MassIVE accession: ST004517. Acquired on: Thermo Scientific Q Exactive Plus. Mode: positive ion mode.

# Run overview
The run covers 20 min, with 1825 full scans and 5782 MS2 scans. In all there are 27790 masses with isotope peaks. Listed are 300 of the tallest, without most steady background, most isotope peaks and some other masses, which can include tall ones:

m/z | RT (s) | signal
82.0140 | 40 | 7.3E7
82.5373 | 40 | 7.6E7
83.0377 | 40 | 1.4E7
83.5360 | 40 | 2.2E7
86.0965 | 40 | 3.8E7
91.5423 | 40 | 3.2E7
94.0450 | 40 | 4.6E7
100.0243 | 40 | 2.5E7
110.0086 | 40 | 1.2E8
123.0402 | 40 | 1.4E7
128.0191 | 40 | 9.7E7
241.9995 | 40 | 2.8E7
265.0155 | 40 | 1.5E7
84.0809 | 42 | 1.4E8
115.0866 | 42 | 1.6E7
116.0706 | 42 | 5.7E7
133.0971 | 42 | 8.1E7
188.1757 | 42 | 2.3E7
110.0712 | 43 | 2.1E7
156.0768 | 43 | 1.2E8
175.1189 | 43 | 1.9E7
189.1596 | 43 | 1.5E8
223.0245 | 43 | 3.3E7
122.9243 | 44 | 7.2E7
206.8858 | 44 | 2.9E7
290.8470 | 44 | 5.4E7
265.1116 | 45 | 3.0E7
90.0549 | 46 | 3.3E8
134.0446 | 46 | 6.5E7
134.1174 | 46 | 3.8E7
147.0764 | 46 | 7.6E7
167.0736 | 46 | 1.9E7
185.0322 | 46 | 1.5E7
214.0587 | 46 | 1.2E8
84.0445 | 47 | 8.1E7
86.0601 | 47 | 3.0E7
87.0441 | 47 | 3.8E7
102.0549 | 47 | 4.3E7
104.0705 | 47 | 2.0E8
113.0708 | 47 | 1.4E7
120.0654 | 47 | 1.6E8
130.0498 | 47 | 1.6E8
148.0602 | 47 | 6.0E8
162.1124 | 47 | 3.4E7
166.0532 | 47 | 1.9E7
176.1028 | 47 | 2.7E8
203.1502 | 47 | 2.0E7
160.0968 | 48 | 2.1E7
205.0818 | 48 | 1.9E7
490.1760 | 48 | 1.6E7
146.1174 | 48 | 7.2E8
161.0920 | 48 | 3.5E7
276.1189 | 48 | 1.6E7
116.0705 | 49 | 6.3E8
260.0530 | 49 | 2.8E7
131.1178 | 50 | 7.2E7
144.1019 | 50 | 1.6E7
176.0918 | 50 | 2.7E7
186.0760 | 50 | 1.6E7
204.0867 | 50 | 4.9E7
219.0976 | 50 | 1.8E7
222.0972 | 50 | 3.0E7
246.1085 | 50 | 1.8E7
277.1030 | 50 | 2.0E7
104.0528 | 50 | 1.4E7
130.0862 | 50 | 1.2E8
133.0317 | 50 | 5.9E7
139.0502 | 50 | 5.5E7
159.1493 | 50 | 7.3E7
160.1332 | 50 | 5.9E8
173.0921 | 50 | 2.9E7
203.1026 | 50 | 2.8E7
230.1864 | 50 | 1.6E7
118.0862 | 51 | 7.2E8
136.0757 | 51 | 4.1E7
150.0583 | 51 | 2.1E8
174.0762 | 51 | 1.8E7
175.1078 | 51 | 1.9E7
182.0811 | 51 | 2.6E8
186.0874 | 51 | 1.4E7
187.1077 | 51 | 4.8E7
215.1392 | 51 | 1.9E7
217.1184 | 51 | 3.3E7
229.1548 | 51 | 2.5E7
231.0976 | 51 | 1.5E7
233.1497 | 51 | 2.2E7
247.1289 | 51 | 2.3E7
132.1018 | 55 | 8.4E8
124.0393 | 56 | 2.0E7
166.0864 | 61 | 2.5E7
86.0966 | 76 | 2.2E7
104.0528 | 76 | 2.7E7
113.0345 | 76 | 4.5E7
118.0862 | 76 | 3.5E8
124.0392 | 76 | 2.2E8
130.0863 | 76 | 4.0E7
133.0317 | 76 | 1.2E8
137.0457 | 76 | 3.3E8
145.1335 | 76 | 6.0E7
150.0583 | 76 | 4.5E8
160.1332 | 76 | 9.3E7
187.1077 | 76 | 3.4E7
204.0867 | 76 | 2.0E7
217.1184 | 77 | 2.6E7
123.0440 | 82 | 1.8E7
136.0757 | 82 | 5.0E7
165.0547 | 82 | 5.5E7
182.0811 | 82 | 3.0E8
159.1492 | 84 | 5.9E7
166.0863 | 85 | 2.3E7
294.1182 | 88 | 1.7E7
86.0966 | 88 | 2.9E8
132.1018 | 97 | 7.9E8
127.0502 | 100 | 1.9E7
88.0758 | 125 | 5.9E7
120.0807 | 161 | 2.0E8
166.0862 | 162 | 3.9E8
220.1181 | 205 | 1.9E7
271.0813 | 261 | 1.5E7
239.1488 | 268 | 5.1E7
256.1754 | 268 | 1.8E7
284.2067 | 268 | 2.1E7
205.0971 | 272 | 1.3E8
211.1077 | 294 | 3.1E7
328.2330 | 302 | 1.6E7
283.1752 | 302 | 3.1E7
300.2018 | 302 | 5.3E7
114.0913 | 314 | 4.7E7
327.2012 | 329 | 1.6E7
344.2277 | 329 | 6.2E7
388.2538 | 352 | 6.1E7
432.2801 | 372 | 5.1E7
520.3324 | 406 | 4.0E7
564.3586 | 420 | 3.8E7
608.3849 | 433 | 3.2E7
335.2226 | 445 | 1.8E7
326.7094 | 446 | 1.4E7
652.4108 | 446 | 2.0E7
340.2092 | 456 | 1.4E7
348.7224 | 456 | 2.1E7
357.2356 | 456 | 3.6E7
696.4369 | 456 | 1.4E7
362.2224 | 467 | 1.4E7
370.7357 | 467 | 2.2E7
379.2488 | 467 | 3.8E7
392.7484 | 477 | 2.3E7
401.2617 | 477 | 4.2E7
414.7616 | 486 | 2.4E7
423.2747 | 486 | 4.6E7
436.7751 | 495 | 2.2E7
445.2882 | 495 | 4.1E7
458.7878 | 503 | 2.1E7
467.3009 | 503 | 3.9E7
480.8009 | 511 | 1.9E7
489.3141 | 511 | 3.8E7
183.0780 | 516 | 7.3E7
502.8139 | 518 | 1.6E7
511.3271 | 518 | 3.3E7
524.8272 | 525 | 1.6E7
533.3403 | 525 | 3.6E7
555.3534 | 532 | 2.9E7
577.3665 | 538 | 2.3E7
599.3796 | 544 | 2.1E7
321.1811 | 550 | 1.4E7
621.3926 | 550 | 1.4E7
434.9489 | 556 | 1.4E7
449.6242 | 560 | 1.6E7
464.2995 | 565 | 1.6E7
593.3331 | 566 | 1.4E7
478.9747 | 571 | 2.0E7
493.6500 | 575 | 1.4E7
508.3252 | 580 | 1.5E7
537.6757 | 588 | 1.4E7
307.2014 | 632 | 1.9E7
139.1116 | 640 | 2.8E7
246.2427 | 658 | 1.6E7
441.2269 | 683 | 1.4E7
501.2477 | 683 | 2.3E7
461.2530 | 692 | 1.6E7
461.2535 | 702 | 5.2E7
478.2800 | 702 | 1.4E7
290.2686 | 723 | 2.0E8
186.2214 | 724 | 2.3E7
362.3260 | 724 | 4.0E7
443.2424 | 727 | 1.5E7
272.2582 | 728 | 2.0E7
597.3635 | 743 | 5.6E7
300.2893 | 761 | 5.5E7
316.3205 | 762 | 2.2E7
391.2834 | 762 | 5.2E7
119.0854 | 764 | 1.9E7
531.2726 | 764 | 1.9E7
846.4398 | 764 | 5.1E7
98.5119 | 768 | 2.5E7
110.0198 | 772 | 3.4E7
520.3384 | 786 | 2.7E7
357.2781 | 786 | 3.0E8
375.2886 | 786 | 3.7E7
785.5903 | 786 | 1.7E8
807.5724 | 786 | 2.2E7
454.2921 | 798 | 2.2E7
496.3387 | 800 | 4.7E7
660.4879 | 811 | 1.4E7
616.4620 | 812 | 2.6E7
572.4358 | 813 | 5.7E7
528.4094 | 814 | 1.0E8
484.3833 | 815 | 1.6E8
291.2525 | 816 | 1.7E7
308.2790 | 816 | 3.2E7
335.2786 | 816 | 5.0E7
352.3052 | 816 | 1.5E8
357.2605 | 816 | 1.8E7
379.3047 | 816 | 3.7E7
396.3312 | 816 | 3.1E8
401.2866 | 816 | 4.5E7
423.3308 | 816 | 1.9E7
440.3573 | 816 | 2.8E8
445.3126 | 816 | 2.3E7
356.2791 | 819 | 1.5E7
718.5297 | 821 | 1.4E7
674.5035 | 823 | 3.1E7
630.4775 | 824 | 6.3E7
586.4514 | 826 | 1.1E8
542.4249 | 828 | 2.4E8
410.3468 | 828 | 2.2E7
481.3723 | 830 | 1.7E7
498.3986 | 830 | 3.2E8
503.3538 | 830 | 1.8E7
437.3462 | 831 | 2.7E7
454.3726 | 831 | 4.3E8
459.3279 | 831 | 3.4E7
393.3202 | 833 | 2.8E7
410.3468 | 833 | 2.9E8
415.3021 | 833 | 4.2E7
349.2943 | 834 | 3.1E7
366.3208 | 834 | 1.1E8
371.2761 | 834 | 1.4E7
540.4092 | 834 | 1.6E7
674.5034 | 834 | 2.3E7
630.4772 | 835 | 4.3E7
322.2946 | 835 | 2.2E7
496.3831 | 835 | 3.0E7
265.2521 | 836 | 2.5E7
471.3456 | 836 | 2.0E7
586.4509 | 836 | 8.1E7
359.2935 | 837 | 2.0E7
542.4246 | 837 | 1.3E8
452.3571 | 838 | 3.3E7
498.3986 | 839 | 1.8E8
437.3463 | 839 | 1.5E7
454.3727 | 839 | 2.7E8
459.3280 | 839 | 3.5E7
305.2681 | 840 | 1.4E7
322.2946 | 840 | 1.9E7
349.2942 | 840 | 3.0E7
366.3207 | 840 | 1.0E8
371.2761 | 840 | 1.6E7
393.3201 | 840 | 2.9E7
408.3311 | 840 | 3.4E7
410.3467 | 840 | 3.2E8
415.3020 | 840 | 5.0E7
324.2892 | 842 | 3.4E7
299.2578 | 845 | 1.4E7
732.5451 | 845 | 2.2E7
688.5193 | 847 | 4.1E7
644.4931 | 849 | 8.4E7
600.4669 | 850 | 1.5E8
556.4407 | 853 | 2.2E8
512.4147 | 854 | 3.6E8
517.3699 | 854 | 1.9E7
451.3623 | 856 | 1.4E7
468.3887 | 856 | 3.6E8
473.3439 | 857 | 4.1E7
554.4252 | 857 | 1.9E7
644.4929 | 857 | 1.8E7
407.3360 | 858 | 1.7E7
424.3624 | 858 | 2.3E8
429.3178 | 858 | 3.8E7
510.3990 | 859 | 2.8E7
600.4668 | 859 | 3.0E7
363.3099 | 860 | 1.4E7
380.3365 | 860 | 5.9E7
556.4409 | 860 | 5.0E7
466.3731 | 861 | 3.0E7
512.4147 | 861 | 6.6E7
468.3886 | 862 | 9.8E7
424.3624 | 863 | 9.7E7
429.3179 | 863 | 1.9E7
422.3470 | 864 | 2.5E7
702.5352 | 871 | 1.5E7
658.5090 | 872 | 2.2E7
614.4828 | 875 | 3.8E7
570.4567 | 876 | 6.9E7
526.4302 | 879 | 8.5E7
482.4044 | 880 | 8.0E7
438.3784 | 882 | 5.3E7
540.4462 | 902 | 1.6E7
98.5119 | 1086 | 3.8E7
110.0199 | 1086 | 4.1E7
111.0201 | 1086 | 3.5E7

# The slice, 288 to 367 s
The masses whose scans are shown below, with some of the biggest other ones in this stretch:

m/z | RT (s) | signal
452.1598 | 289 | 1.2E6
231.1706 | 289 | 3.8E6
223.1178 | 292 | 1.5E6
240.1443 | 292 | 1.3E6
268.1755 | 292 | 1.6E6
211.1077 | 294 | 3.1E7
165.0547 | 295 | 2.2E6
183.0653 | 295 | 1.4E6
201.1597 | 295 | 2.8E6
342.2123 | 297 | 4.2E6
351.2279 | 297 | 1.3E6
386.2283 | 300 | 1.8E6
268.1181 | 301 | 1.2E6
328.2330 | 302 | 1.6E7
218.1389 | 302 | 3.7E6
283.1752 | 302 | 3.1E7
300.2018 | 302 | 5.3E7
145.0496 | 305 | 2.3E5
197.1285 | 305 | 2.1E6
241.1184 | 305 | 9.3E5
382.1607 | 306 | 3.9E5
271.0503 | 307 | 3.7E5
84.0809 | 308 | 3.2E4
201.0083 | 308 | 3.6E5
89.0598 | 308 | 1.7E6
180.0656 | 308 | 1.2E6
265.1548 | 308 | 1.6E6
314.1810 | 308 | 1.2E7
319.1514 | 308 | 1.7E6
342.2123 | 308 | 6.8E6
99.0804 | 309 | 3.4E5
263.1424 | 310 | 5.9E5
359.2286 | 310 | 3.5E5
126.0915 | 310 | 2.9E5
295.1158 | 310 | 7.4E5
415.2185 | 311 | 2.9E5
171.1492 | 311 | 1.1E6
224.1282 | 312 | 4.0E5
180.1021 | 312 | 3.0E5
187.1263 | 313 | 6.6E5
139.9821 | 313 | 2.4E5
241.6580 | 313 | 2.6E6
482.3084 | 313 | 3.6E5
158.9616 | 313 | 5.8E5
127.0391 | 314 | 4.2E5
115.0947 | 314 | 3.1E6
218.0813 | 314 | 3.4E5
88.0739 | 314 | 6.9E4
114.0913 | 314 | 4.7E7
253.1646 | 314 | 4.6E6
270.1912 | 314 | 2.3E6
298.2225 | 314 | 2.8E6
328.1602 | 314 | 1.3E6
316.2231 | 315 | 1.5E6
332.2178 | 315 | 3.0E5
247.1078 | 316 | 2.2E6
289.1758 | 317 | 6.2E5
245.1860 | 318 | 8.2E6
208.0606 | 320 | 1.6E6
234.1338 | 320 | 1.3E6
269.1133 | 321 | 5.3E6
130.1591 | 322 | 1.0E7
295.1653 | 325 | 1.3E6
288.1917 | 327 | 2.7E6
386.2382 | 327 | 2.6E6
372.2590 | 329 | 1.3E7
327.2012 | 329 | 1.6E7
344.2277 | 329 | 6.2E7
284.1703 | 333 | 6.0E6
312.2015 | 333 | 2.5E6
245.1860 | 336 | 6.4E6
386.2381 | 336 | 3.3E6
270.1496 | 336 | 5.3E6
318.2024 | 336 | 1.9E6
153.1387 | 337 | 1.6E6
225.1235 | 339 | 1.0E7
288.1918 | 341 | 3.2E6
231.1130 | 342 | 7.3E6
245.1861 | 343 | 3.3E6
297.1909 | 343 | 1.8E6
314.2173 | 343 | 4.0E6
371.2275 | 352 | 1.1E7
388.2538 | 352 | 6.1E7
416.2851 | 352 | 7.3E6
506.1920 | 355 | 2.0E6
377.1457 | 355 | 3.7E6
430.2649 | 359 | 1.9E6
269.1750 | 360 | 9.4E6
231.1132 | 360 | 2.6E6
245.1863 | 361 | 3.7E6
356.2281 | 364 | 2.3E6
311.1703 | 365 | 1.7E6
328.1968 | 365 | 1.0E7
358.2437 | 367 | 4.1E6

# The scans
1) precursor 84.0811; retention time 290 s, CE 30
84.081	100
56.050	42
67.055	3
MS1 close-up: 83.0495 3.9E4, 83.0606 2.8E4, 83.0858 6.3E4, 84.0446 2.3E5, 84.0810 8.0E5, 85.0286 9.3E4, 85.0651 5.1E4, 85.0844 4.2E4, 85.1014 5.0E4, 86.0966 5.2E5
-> Ion formula C5H10N+; adduct and structure open. May be an in-source fragment.
Annotated peaks:
  84.081: C5H10N+ precursor
  67.055: C5H7+ loss of NH3
  56.050: C3H6N+ loss of C2H4

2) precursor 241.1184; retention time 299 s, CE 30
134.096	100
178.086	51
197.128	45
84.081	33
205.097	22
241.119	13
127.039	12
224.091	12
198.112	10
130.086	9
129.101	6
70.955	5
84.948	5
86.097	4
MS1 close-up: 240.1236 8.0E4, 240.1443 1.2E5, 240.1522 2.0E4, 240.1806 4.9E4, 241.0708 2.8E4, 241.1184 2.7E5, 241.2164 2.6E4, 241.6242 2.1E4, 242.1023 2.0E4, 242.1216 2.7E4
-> Ion C11H17N2O4+, likely [M+H]+ of C11H16N2O4; structure open. This scan alone may not settle the call.
Annotated peaks:
  241.119: C11H17N2O4+ precursor
  224.091: C11H14NO4+ loss of NH3
  205.097: C11H13N2O2+ loss of 2 H2O
  198.112: C10H16NO3+ loss of HNCO
  197.128: C10H17N2O2+ loss of CO2
  178.086: C10H12NO2+ loss of CH5NO2
  134.096: C9H12N+ loss of C2H5NO4
  130.086: C6H12NO2+ loss of C5H5NO2
  129.101: C6H13N2O+ loss of C5H4O3
  127.039: C6H7O3+ loss of C5H10N2O
  86.097: C5H12N+ loss of C6H5NO4
  84.081: C5H10N+ loss of C6H7NO4
Possible structures for C11H16N2O4 [M+H]+ (probability):
  11% NC(CCCCn1cccc1C(=O)O)C(=O)O (in silico)
  89% other

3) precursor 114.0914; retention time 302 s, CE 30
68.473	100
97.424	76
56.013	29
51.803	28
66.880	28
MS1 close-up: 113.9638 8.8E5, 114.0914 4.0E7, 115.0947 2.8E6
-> Best ion formula, uncertain: C6H12NO+. This scan alone may not settle the call. Much of the strong signal is not assigned to this ion.

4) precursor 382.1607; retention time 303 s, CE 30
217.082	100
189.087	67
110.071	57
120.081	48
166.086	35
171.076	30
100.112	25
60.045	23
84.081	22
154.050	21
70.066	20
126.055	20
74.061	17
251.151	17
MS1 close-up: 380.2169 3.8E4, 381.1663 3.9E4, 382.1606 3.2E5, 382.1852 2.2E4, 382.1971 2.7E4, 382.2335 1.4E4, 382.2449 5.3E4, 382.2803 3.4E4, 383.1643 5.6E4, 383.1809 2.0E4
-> Ion C17H24N3O7+, likely [M+H]+ of C17H23N3O7; structure open.
Annotated peaks:
  251.151: C14H21NO3+•
  217.082: C8H13N2O5+ loss of C9H11NO2
  189.087: C7H13N2O4+ loss of C10H11NO3
  171.076: C7H11N2O3+
  166.086: C9H12NO2+
  154.050: C7H8NO3+
  126.055: C6H8NO2+
  120.081: C8H10N+
  110.071: C5H8N3+
  100.112: C6H14N+
  84.081: C5H10N+
  74.061: C3H8NO+
  70.066: C4H8N+
  60.045: C2H6NO+
Possible structures for C17H23N3O7 [M+H]+ (probability):
  9% Asp-Thr-Phe, CC(O)C(NC(=O)C(N)CC(=O)O)C(=O)NC(Cc1ccccc1)C(=O)O
  7% Ser-Glu-Phe, NC(CO)C(=O)NC(CCC(=O)O)C(=O)NC(Cc1ccccc1)C(=O)O
  4% Glu-Ser-Phe, NC(CCC(=O)O)C(=O)NC(CO)C(=O)NC(Cc1ccccc1)C(=O)O
  80% other

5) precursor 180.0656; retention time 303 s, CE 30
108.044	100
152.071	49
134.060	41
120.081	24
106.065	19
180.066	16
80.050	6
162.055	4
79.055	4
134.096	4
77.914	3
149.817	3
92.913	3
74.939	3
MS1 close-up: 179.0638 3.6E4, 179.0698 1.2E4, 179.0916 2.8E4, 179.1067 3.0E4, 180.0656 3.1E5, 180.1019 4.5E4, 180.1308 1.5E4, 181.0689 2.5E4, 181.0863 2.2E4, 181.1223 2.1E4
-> Ion formula C9H10NO3+; adduct and structure open.
Annotated peaks:
  180.066: C9H10NO3+ precursor
  162.055: C9H8NO2+ loss of H2O
  152.071: C8H10NO2+ loss of CO
  134.060: C8H8NO+ loss of CH2O2
  108.044: C6H6NO+ loss of C3H4O2
  106.065: C7H8N+ loss of C2H2O3
  80.050: C5H6N+ loss of C4H4O3
Possible structures (probability):
  17% 2-[2-formyl-5-(hydroxymethyl)pyrrol-1-yl]propanoic acid, CC(C(=O)O)n1c(C=O)ccc1CO as [M+H-H2O]+ (in silico)
  4% CC1C(=O)OCc2ccc(C=O)n21 as [M+H]+
  79% other

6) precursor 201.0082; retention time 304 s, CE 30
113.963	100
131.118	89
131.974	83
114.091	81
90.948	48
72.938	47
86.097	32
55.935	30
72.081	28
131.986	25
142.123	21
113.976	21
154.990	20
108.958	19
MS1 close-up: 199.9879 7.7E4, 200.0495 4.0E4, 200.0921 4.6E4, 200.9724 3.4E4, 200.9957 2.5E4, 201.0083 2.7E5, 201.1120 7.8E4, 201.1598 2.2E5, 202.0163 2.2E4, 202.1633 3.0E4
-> Likely inorganic or metal-containing ion. The spectrum may be mixed.

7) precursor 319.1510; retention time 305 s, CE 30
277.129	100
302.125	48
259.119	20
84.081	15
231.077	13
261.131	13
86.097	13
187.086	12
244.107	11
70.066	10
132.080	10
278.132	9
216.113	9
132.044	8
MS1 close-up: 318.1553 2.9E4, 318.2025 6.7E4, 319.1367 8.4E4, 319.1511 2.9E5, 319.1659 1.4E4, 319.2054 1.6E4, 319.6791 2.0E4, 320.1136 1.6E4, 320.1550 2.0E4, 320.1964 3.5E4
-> Best ion formula, uncertain: C14H19N6O3+. This scan alone may not settle the call.
Annotated peaks:
  302.125: C14H16N5O3+ loss of NH3
  277.129: C13H17N4O3+ loss of CH2N2
  259.119: C13H15N4O2+ loss of CH4N2O
  244.107: C13H14N3O2+ loss of CH5N3O
  231.077: C12H11N2O3+ loss of C2H8N4
  216.113: C12H14N3O+ loss of C2H5N3O2
  187.086: C11H11N2O+ loss of C3H8N4O2
  132.080: C9H10N+ loss of C5H9N5O3
  132.044: C8H6NO+ loss of C6H13N5O2
  86.097: C5H12N+
  84.081: C5H10N+
  70.066: C4H8N+

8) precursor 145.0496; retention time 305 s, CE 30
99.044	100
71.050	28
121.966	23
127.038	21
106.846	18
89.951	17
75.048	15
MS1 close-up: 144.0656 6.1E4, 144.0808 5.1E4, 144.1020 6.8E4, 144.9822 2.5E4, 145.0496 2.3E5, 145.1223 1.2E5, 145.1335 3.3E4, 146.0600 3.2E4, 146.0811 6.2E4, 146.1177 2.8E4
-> Ion formula C6H9O4+; adduct and structure open.
Annotated peaks:
  127.038: C6H7O3+ loss of H2O
  99.044: C5H7O2+ loss of CH2O2
  71.050: C4H7O+ loss of C2H2O3

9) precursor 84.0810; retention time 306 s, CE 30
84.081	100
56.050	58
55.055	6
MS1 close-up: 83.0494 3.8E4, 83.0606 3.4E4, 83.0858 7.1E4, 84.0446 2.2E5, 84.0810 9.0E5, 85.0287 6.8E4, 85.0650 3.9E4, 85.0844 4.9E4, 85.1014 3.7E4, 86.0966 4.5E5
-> Ion formula C5H10N+; adduct and structure open. May be an in-source fragment.
Annotated peaks:
  84.081: C5H10N+ precursor
  56.050: C3H6N+ loss of C2H4
  55.055: C4H7+ loss of CH3N

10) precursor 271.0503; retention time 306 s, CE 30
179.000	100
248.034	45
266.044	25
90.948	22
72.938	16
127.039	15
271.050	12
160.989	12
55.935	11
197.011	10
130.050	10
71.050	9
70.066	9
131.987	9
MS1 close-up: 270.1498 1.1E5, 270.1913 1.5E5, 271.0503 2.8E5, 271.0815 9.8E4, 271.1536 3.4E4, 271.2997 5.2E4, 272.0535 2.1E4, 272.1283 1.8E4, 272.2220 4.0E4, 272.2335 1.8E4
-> Probably not a sample metabolite as such: iron adduct ion, FeC10H17NO4+.

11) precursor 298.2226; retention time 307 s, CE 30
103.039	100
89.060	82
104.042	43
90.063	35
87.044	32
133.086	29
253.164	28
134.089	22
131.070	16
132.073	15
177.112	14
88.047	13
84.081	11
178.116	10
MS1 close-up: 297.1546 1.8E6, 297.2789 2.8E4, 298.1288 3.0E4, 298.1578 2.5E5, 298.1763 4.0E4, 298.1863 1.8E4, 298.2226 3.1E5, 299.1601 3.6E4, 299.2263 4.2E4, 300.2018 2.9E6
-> Best ion formula, uncertain: C13H32NO6+. This spectrum alone may not be enough to confirm it. The spectrum may be mixed.
Annotated peaks:
  253.164: C11H25O6+ loss of C2H7N
  131.070: C6H11O3+
  103.039: C4H7O3+
  89.060: C4H9O2+
  87.044: C4H7O2+

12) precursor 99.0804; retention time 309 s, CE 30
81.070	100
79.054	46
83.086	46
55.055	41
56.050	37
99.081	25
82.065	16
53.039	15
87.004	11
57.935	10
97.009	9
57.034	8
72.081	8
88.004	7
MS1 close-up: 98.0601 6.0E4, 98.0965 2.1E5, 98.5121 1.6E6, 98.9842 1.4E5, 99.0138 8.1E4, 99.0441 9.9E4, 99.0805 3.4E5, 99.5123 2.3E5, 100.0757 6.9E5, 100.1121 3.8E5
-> Ion C6H11O+, likely [M+H]+ of C6H10O; structure open.
Annotated peaks:
  99.081: C6H11O+ precursor
  81.070: C6H9+ loss of H2O
  57.034: C3H5O+ loss of C3H6
  55.055: C4H7+ loss of C2H4O
  53.039: C4H5+ loss of C2H6O
Possible structures for C6H10O [M+H]+ (probability):
  35% Cyclohexanone, O=C1CCCCC1
  7% 4-Hexenal, CC=CCCC=O
  58% other

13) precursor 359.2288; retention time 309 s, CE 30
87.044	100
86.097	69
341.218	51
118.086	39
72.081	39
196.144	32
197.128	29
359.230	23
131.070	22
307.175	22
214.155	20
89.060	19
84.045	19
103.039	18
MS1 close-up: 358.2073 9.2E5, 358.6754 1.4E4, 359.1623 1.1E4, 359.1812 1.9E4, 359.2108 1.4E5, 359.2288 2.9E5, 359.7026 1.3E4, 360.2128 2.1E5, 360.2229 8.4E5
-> Ion C16H31N4O5+, likely [M+H]+ of C16H30N4O5; structure open.
Annotated peaks:
  359.230: C16H31N4O5+ precursor
  341.218: C16H29N4O4+ loss of H2O
  214.155: C10H20N3O2+ loss of C6H11NO3
  197.128: C10H17N2O2+ loss of C6H14N2O3
  196.144: C10H18N3O+ loss of C6H13NO4
  131.070: C6H11O3+
  118.086: C5H12NO2+
  103.039: C4H7O3+
  89.060: C4H9O2+
  87.044: C4H7O2+
  86.097: C5H12N+
  84.045: C4H6NO+
  72.081: C4H10N+

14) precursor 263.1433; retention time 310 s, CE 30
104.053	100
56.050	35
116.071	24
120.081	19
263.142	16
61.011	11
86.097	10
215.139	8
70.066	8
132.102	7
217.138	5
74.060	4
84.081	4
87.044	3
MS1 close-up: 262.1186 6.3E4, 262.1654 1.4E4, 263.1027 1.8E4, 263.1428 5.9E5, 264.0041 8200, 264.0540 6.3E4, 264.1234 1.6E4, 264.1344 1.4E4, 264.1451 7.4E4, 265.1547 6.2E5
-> Ion C11H23N2O3S+, likely [M+H]+ of C11H22N2O3S; structure open. Class: Carboxylic acids and derivatives.
Annotated peaks:
  263.142: C11H23N2O3S+ precursor
  215.139: C10H19N2O3+ loss of CH4S
  132.102: C6H14NO2+ loss of C5H9NOS
  120.081: C8H10N+
  116.071: C5H10NO2+ loss of C6H13NOS
  104.053: C4H10NS+ loss of C7H13NO3
  86.097: C5H12N+ loss of C6H11NO3S
  70.066: C4H8N+ loss of C7H15NO3S
  61.011: C2H5S+
  56.050: C3H6N+

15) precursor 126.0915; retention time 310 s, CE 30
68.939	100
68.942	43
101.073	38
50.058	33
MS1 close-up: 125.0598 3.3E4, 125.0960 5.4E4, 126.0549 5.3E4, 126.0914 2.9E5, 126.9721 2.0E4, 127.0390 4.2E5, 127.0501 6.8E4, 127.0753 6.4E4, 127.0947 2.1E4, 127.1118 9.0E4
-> Best ion formula, uncertain: C7H12NO+. Much of the strong signal is not assigned to this ion.

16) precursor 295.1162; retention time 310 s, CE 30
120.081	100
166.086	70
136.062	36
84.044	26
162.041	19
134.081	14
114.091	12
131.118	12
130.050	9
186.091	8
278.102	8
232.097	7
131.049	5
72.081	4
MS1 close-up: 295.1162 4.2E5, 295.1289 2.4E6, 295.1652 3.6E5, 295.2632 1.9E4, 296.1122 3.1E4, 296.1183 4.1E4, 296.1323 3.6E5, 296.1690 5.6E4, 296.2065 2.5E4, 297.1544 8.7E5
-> Best ion formula, uncertain: C11H15N6O4+. The spectrum may be mixed.
Annotated peaks:
  162.041: C6H4N5O+ loss of C5H11NO3
  136.062: C5H6N5+ loss of C6H9NO4
  134.081: C5H12NO3+ loss of C6H3N5O
  130.050: C5H8NO3+ loss of C6H7N5O
  120.081: C8H10N+ loss of C3H5N5O4
  114.091: C6H12NO+ loss of C5H3N5O3
  84.044: C4H6NO+

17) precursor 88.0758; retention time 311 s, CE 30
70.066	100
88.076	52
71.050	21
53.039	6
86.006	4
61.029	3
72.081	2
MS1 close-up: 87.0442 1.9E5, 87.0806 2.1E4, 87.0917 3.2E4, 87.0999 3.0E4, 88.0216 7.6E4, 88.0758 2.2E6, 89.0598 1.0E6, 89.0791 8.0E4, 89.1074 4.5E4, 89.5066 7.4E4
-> Ion formula C4H10NO+; adduct and structure open. May be an in-source fragment.
Annotated peaks:
  88.076: C4H10NO+ precursor
  71.050: C4H7O+ loss of NH3
  70.066: C4H8N+ loss of H2O
  53.039: C4H5+ loss of H2O + NH3

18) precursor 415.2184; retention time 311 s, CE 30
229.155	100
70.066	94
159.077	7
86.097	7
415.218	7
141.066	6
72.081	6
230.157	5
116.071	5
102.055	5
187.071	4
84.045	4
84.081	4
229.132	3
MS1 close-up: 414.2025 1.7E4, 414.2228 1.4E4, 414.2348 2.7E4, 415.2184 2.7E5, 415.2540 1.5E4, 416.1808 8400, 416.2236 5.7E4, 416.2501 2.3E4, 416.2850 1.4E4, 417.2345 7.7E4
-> Ion C18H31N4O7+, likely [M+H]+ of C18H30N4O7; structure open.
Annotated peaks:
  415.218: C18H31N4O7+ precursor
  229.155: C11H21N2O3+ loss of C7H10N2O4
  187.071: C7H11N2O4+
  159.077: C6H11N2O3+
  141.066: C6H9N2O2+
  116.071: C5H10NO2+
  102.055: C4H8NO2+
  86.097: C5H12N+
  84.045: C4H6NO+
  72.081: C4H10N+
  70.066: C4H8N+

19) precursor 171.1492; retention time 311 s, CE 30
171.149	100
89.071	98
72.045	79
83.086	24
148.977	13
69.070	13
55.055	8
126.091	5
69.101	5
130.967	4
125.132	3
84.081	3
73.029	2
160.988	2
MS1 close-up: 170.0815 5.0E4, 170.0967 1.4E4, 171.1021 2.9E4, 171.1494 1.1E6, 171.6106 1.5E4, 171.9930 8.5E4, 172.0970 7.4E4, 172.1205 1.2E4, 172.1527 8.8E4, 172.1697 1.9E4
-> Ion formula C9H19N2O+; adduct and structure open.
Annotated peaks:
  171.149: C9H19N2O+ precursor
  126.091: C7H12NO+ loss of C2H7N
  89.071: C3H9N2O+ loss of C6H10
  83.086: C6H11+ loss of C3H8N2O
  72.045: C3H6NO+ loss of C6H13N
  69.070: C5H9+ loss of C4H10N2O
  55.055: C4H7+ loss of C5H12N2O

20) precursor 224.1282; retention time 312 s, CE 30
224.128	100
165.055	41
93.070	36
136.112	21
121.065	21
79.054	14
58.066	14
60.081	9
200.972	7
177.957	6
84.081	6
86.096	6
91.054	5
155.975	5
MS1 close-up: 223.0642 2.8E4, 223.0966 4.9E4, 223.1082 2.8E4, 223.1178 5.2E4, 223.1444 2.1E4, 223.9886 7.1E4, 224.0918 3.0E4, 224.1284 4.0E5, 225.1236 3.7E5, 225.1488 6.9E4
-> Ion formula C12H18NO3+; adduct and structure open.
Annotated peaks:
  224.128: C12H18NO3+ precursor
  165.055: C9H9O3+ loss of C3H9N
  136.112: C9H14N+ loss of C3H4O3
  121.065: C8H9O+ loss of C4H9NO2
  93.070: C7H9+ loss of C5H9NO3
  91.054: C7H7+ loss of C5H11NO3
  86.096: C5H12N+ loss of C7H6O3
  84.081: C5H10N+ loss of C7H8O3
  79.054: C6H7+ loss of C6H11NO3
  60.081: C3H10N+ loss of C9H8O3
  58.066: C3H8N+ loss of C9H10O3

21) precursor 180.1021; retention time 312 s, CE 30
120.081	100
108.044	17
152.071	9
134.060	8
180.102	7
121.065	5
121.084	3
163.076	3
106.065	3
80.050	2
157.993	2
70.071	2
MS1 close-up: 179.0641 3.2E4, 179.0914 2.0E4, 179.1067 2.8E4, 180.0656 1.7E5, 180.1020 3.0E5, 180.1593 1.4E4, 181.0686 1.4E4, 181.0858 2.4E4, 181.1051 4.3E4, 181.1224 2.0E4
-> Ion C10H14NO2+, likely [M+H]+ of C10H13NO2; structure open.
Annotated peaks:
  180.102: C10H14NO2+ precursor
  152.071: C8H10NO2+ loss of C2H4
  134.060: C8H8NO+ loss of C2H6O
  121.065: C8H9O+ loss of C2H5NO
  120.081: C8H10N+ loss of C2H4O2
  108.044: C6H6NO+ loss of C4H8O
Possible structures for C10H13NO2 [M+H]+ (probability):
  6% N-[4-(2-hydroxyethyl)phenyl]acetamide, CC(=O)Nc1ccc(CCO)cc1
  4% Methyl l-phenylalaninate, COC(=O)C(N)Cc1ccccc1
  90% other

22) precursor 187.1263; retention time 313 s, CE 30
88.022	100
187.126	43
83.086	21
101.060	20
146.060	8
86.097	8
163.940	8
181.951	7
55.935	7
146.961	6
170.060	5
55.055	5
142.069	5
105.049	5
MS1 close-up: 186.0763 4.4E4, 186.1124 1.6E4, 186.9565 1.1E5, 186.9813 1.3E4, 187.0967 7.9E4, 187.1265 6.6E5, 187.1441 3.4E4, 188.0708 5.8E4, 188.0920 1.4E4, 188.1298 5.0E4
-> Tentatively 3-cyclohexyl-1,1-dimethylthiourea, CN(C)C(=S)NC1CCCCC1 or a related isomer (C9H18N2S, [M+H]+).
Annotated peaks:
  187.126: C9H19N2S+ precursor
  142.069: C7H12NS+ loss of C2H7N
  105.049: C3H9N2S+ loss of C6H10
  88.022: C3H6NS+ loss of C6H13N
  86.097: C5H12N+ loss of C4H7NS
  83.086: C6H11+ loss of C3H8N2S
  55.055: C4H7+ loss of C5H12N2S
Possible structures for C9H18N2S [M+H]+ (probability):
  45% 3-cyclohexyl-1,1-dimethylthiourea, CN(C)C(=S)NC1CCCCC1
  55% other

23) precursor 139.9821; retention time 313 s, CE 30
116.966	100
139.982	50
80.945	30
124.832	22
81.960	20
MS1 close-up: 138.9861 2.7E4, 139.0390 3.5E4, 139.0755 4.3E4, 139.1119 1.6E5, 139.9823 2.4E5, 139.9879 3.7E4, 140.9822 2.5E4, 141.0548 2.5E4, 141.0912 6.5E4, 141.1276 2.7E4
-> Likely inorganic or metal-containing ion.

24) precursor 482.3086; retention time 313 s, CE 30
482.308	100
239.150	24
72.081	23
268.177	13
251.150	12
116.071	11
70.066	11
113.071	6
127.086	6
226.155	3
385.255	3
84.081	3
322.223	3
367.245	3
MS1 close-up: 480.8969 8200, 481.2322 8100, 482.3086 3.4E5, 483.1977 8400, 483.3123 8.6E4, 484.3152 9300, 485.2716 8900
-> Best ion formula, uncertain: C22H40N7O5+.
Annotated peaks:
  482.308: C22H40N7O5+ precursor
  385.255: C17H33N6O4+ loss of C5H7NO
  367.245: C17H31N6O3+ loss of C5H9NO2
  322.223: C16H28N5O2+ loss of C6H12N2O3
  268.177: C12H22N5O2+
  251.150: C12H19N4O2+
  239.150: C11H19N4O2+
  226.155: C11H20N3O2+
  127.086: C6H11N2O+
  116.071: C5H10NO2+
  113.071: C5H9N2O+
  84.081: C5H10N+
  72.081: C4H10N+
  70.066: C4H8N+

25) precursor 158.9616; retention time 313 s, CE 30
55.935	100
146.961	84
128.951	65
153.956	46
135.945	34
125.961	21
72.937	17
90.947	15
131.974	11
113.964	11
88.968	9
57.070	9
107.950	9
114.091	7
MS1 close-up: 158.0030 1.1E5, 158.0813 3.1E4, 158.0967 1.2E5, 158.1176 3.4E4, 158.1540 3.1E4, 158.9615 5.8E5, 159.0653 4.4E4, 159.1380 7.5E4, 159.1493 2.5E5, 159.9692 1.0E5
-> Likely salt cluster ion.

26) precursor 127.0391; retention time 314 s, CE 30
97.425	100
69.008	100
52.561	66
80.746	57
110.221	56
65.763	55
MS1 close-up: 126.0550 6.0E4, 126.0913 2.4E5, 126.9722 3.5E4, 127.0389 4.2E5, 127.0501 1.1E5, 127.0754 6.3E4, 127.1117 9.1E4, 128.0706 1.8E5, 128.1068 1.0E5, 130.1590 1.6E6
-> Ion formula C6H7O3+; adduct and structure open. May be an in-source fragment. Much of the strong signal is not assigned to this ion.

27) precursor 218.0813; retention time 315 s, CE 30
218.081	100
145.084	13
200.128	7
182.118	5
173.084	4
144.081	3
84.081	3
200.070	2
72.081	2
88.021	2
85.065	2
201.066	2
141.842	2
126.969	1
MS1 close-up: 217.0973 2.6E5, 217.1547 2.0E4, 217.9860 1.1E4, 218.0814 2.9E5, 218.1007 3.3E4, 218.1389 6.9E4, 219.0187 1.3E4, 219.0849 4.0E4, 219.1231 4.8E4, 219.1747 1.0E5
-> Ion formula C12H12NO3+; adduct and structure open. This ion alone may not settle the call.

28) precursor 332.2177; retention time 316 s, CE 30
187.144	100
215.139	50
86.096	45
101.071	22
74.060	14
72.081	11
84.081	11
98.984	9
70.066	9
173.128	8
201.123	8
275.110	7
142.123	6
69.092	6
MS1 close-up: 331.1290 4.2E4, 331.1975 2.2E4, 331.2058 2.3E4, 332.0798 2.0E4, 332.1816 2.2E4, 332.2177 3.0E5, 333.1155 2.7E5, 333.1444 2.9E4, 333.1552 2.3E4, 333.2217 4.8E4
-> Ion C15H30N3O5+, likely [M+H]+ of C15H29N3O5; structure open.
Annotated peaks:
  215.139: C10H19N2O3+ loss of C5H11NO2
  201.123: C9H17N2O3+ loss of C6H13NO2
  187.144: C9H19N2O2+ loss of C6H11NO3
  173.128: C8H17N2O2+ loss of C7H13NO3
  142.123: C8H16NO+ loss of C7H14N2O4
  101.071: C4H9N2O+
  86.096: C5H12N+
  84.081: C5H10N+
  74.060: C3H8NO+
  72.081: C4H10N+
  70.066: C4H8N+
Possible structures for C15H29N3O5 [M+H]+ (probability):
  16% Thr-Leu-Val, CC(C)CC(NC(=O)C(N)C(C)O)C(=O)NC(C(=O)O)C(C)C
  11% Thr-Ile-Val, CCC(C)C(NC(=O)C(N)C(C)O)C(=O)NC(C(=O)O)C(C)C
  73% other

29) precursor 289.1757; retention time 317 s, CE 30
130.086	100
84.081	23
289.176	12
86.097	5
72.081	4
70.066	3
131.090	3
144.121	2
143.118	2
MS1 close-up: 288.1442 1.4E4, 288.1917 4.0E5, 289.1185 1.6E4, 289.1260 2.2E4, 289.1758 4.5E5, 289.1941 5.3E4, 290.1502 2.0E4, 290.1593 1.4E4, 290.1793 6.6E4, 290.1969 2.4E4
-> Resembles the [M+H]+ spectrum of ValylIsoleucine (CCC(C)C(NC(=O)C(N)C(C)C)C(=O)O, m/z 231.1703); the precursor differs by +C2H2O2. Formula C13H24N2O5, [M+H]+. Treat the relationship as a lead only.
Annotated peaks:
  289.176: C13H25N2O5+ precursor
  130.086: C6H12NO2+ loss of C7H13NO3
  86.097: C5H12N+
  84.081: C5H10N+
  72.081: C4H10N+
  70.066: C4H8N+

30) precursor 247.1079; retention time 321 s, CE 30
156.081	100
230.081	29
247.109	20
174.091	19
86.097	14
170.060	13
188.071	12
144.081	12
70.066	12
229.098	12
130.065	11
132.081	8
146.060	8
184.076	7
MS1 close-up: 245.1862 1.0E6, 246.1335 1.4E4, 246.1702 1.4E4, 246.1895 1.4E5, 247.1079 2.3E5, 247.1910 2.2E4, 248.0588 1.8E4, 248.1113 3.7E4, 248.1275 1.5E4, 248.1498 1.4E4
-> Ion C13H15N2O3+, likely [M+H]+ of C13H14N2O3; structure open.
Annotated peaks:
  247.109: C13H15N2O3+ precursor
  230.081: C13H12NO3+ loss of NH3
  229.098: C13H13N2O2+ loss of H2O
  188.071: C11H10NO2+ loss of C2H5NO
  184.076: C12H10NO+ loss of CH5NO2
  174.091: C11H12NO+ loss of C2H3NO2
  170.060: C11H8NO+ loss of C2H7NO2
  156.081: C11H10N+ loss of C2H5NO3
  146.060: C9H8NO+ loss of C4H7NO2
  144.081: C10H10N+ loss of C3H5NO3
  132.081: C9H10N+ loss of C4H5NO3
  130.065: C9H8N+ loss of C4H7NO3
  70.066: C4H8N+ loss of C9H7NO3
Possible structures for C13H14N2O3 [M+H]+ (probability):
  43% O=C(O)C1Cc2c([nH]c3ccccc23)C(CO)N1
  4% 2-amino-5-(1H-indol-3-yl)-4-oxopentanoic acid, NC(CC(=O)Cc1c[nH]c2ccccc12)C(=O)O
  53% other

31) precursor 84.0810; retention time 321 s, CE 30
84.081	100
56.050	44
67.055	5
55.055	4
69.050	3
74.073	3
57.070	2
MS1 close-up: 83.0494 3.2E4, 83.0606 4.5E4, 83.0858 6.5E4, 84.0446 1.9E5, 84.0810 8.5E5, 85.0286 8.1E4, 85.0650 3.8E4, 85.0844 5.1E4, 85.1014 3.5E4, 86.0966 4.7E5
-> Ion formula C5H10N+; adduct and structure open. May be an in-source fragment.
Annotated peaks:
  84.081: C5H10N+ precursor
  67.055: C5H7+ loss of NH3
  57.070: C4H9+ loss of HCN
  56.050: C3H6N+ loss of C2H4
  55.055: C4H7+ loss of CH3N

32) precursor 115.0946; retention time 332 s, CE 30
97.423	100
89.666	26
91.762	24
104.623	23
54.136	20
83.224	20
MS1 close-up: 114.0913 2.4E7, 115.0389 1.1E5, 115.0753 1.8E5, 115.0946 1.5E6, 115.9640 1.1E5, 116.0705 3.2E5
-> Best ion formula, uncertain: C6H12NO+. The selected precursor is its M+1 isotope peak.

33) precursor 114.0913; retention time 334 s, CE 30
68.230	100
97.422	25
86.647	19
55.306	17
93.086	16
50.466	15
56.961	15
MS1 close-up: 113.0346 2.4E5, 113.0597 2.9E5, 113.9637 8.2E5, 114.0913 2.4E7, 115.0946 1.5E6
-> Ion formula C6H12NO+; adduct and structure open. This ion alone may not settle the call. Much of the strong signal is not assigned to this ion.

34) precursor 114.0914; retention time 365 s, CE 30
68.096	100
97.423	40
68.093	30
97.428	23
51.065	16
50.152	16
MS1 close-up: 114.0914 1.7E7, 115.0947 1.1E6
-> Best ion formula, uncertain: C6H12NO+. Much of the strong signal is not assigned to this ion.

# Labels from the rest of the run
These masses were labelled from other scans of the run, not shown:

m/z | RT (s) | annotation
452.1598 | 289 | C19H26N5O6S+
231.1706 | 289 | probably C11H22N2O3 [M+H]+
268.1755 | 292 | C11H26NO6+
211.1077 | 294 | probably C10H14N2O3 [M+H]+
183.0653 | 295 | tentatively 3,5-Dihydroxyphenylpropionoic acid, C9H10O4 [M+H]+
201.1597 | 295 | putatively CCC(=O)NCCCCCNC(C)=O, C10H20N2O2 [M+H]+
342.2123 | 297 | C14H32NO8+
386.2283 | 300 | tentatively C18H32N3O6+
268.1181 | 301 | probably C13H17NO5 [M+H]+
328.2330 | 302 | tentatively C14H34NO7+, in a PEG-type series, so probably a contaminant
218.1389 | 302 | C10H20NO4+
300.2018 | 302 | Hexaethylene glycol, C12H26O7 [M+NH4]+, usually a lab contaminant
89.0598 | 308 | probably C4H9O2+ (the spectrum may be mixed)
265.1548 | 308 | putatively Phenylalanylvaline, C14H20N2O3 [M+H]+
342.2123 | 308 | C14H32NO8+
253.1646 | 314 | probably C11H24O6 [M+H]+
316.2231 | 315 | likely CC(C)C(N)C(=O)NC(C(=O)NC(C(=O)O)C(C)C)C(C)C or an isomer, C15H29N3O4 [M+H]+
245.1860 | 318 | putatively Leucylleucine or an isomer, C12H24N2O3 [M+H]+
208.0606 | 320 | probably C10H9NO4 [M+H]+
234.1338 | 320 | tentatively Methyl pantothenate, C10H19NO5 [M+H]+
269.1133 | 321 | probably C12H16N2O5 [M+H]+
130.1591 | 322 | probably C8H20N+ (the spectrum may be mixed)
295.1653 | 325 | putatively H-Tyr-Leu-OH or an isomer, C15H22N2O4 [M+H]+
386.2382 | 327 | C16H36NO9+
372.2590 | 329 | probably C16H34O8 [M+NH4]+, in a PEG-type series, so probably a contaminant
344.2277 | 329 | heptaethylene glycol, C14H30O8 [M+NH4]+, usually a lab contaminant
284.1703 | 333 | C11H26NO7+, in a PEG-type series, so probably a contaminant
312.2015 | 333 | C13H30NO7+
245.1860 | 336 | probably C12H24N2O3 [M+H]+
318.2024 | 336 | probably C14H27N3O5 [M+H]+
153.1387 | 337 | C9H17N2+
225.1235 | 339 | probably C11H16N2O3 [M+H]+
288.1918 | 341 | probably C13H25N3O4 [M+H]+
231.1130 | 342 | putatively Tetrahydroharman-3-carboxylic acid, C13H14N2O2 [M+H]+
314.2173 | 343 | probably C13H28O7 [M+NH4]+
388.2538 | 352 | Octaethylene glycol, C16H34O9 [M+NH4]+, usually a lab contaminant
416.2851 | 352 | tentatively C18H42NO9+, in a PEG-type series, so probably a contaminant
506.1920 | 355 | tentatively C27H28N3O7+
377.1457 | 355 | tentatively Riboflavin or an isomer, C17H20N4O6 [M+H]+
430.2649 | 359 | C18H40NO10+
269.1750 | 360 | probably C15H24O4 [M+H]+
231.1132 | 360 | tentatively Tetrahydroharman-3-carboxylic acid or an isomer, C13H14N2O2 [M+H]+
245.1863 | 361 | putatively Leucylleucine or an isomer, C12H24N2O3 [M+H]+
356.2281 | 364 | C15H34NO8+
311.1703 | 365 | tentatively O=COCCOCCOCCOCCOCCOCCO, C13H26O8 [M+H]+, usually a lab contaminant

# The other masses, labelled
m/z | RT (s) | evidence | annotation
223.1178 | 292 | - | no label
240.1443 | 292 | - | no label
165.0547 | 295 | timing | probably [M+H-H2O]+ of the molecule that gives 183.0653 (tentatively 3,5-Dihydroxyphenylpropionoic acid)
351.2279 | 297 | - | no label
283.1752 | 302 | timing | probably [M+H]+ of the molecule that gives 300.2018 (Hexaethylene glycol), usually a lab contaminant
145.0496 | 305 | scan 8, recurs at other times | C6H9O4+ (perhaps background, or a peak's tail)
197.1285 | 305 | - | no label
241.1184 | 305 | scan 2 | probably C11H16N2O4 [M+H]+
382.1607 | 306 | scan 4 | probably C17H23N3O7 [M+H]+
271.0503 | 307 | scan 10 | probably an iron adduct ion
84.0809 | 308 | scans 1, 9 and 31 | C5H10N+
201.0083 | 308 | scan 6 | probably an inorganic or metal-containing ion
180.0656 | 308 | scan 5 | C9H10NO3+
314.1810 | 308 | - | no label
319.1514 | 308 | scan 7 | tentatively C14H19N6O3+
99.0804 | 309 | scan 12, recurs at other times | probably C6H10O [M+H]+ (perhaps background, or a peak's tail)
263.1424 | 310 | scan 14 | probably C11H22N2O3S [M+H]+
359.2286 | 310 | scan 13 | probably C16H30N4O5 [M+H]+
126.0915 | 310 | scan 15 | tentatively C7H12NO+ (the spectrum may be mixed)
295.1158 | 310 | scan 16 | tentatively C11H15N6O4+ (the spectrum may be mixed)
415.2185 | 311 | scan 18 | probably C18H30N4O7 [M+H]+
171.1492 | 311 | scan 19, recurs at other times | C9H19N2O+ (perhaps background, or a peak's tail)
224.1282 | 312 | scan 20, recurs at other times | C12H18NO3+ (perhaps background, or a peak's tail)
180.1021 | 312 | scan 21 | probably C10H13NO2 [M+H]+
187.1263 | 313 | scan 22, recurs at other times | tentatively 3-cyclohexyl-1,1-dimethylthiourea or an isomer, C9H18N2S [M+H]+ (perhaps background, or a peak's tail)
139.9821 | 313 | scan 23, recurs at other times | probably an inorganic or metal-containing ion (perhaps background, or a peak's tail)
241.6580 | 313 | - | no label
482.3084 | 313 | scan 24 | tentatively C22H40N7O5+
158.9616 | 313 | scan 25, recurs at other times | probably a salt cluster ion (perhaps background, or a peak's tail)
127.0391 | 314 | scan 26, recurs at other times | probably C6H7O3+ (the spectrum may be mixed) (perhaps background, or a peak's tail)
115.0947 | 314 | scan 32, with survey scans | probably an isotope peak of 114.0913
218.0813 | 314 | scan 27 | probably C12H12NO3+
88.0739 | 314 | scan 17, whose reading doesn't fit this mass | no label
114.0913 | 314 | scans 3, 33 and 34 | tentatively C6H12NO+ (the spectrum may be mixed)
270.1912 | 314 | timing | probably [M+NH4]+ of the molecule that gives 253.1646 (C11H24O6)
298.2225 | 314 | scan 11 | tentatively C13H32NO6+ (the spectrum may be mixed)
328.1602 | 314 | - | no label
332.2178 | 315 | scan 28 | probably C15H29N3O5 [M+H]+
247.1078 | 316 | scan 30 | probably C13H14N2O3 [M+H]+
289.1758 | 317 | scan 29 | probably C13H24N2O5 [M+H]+
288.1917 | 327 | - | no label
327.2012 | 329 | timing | probably [M+H]+ of the molecule that gives 344.2277 (heptaethylene glycol), usually a lab contaminant
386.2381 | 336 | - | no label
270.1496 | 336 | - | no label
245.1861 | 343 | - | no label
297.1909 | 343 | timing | probably [M+H]+ of the molecule that gives 314.2173 (C13H28O7)
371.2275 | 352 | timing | probably [M+H]+ of the molecule that gives 388.2538 (Octaethylene glycol), usually a lab contaminant
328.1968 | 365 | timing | probably [M+NH4]+ of the molecule that gives 311.1703 (tentatively O=COCCOCCOCCOCCOCCOCCO), usually a lab contaminant
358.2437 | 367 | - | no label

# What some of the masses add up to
- At 295 s, 2 masses probably come from one molecule, tentatively 3,5-Dihydroxyphenylpropionoic acid (C9H10O4): 183.0653 [M+H]+ and 165.0547 [M+H-H2O]+.
- At 302 s, 2 masses probably come from one molecule, Hexaethylene glycol (C12H26O7), usually a lab contaminant: 300.2018 [M+NH4]+ and 283.1752 [M+H]+.
- At 314 s, 2 masses probably come from one molecule, C11H24O6: 253.1646 [M+H]+ and 270.1912 [M+NH4]+.
- At 329 s, 2 masses probably come from one molecule, heptaethylene glycol (C14H30O8), usually a lab contaminant: 344.2277 [M+NH4]+ and 327.2012 [M+H]+.
- At 343 s, 2 masses probably come from one molecule, C13H28O7: 314.2173 [M+NH4]+ and 297.1909 [M+H]+.
- At 352 s, 2 masses probably come from one molecule, Octaethylene glycol (C16H34O9), usually a lab contaminant: 388.2538 [M+NH4]+ and 371.2275 [M+H]+.
- At 365 s, 2 masses probably come from one molecule, tentatively O=COCCOCCOCCOCCOCCOCCO (C13H26O8), usually a lab contaminant: 311.1703 [M+H]+ and 328.1968 [M+NH4]+.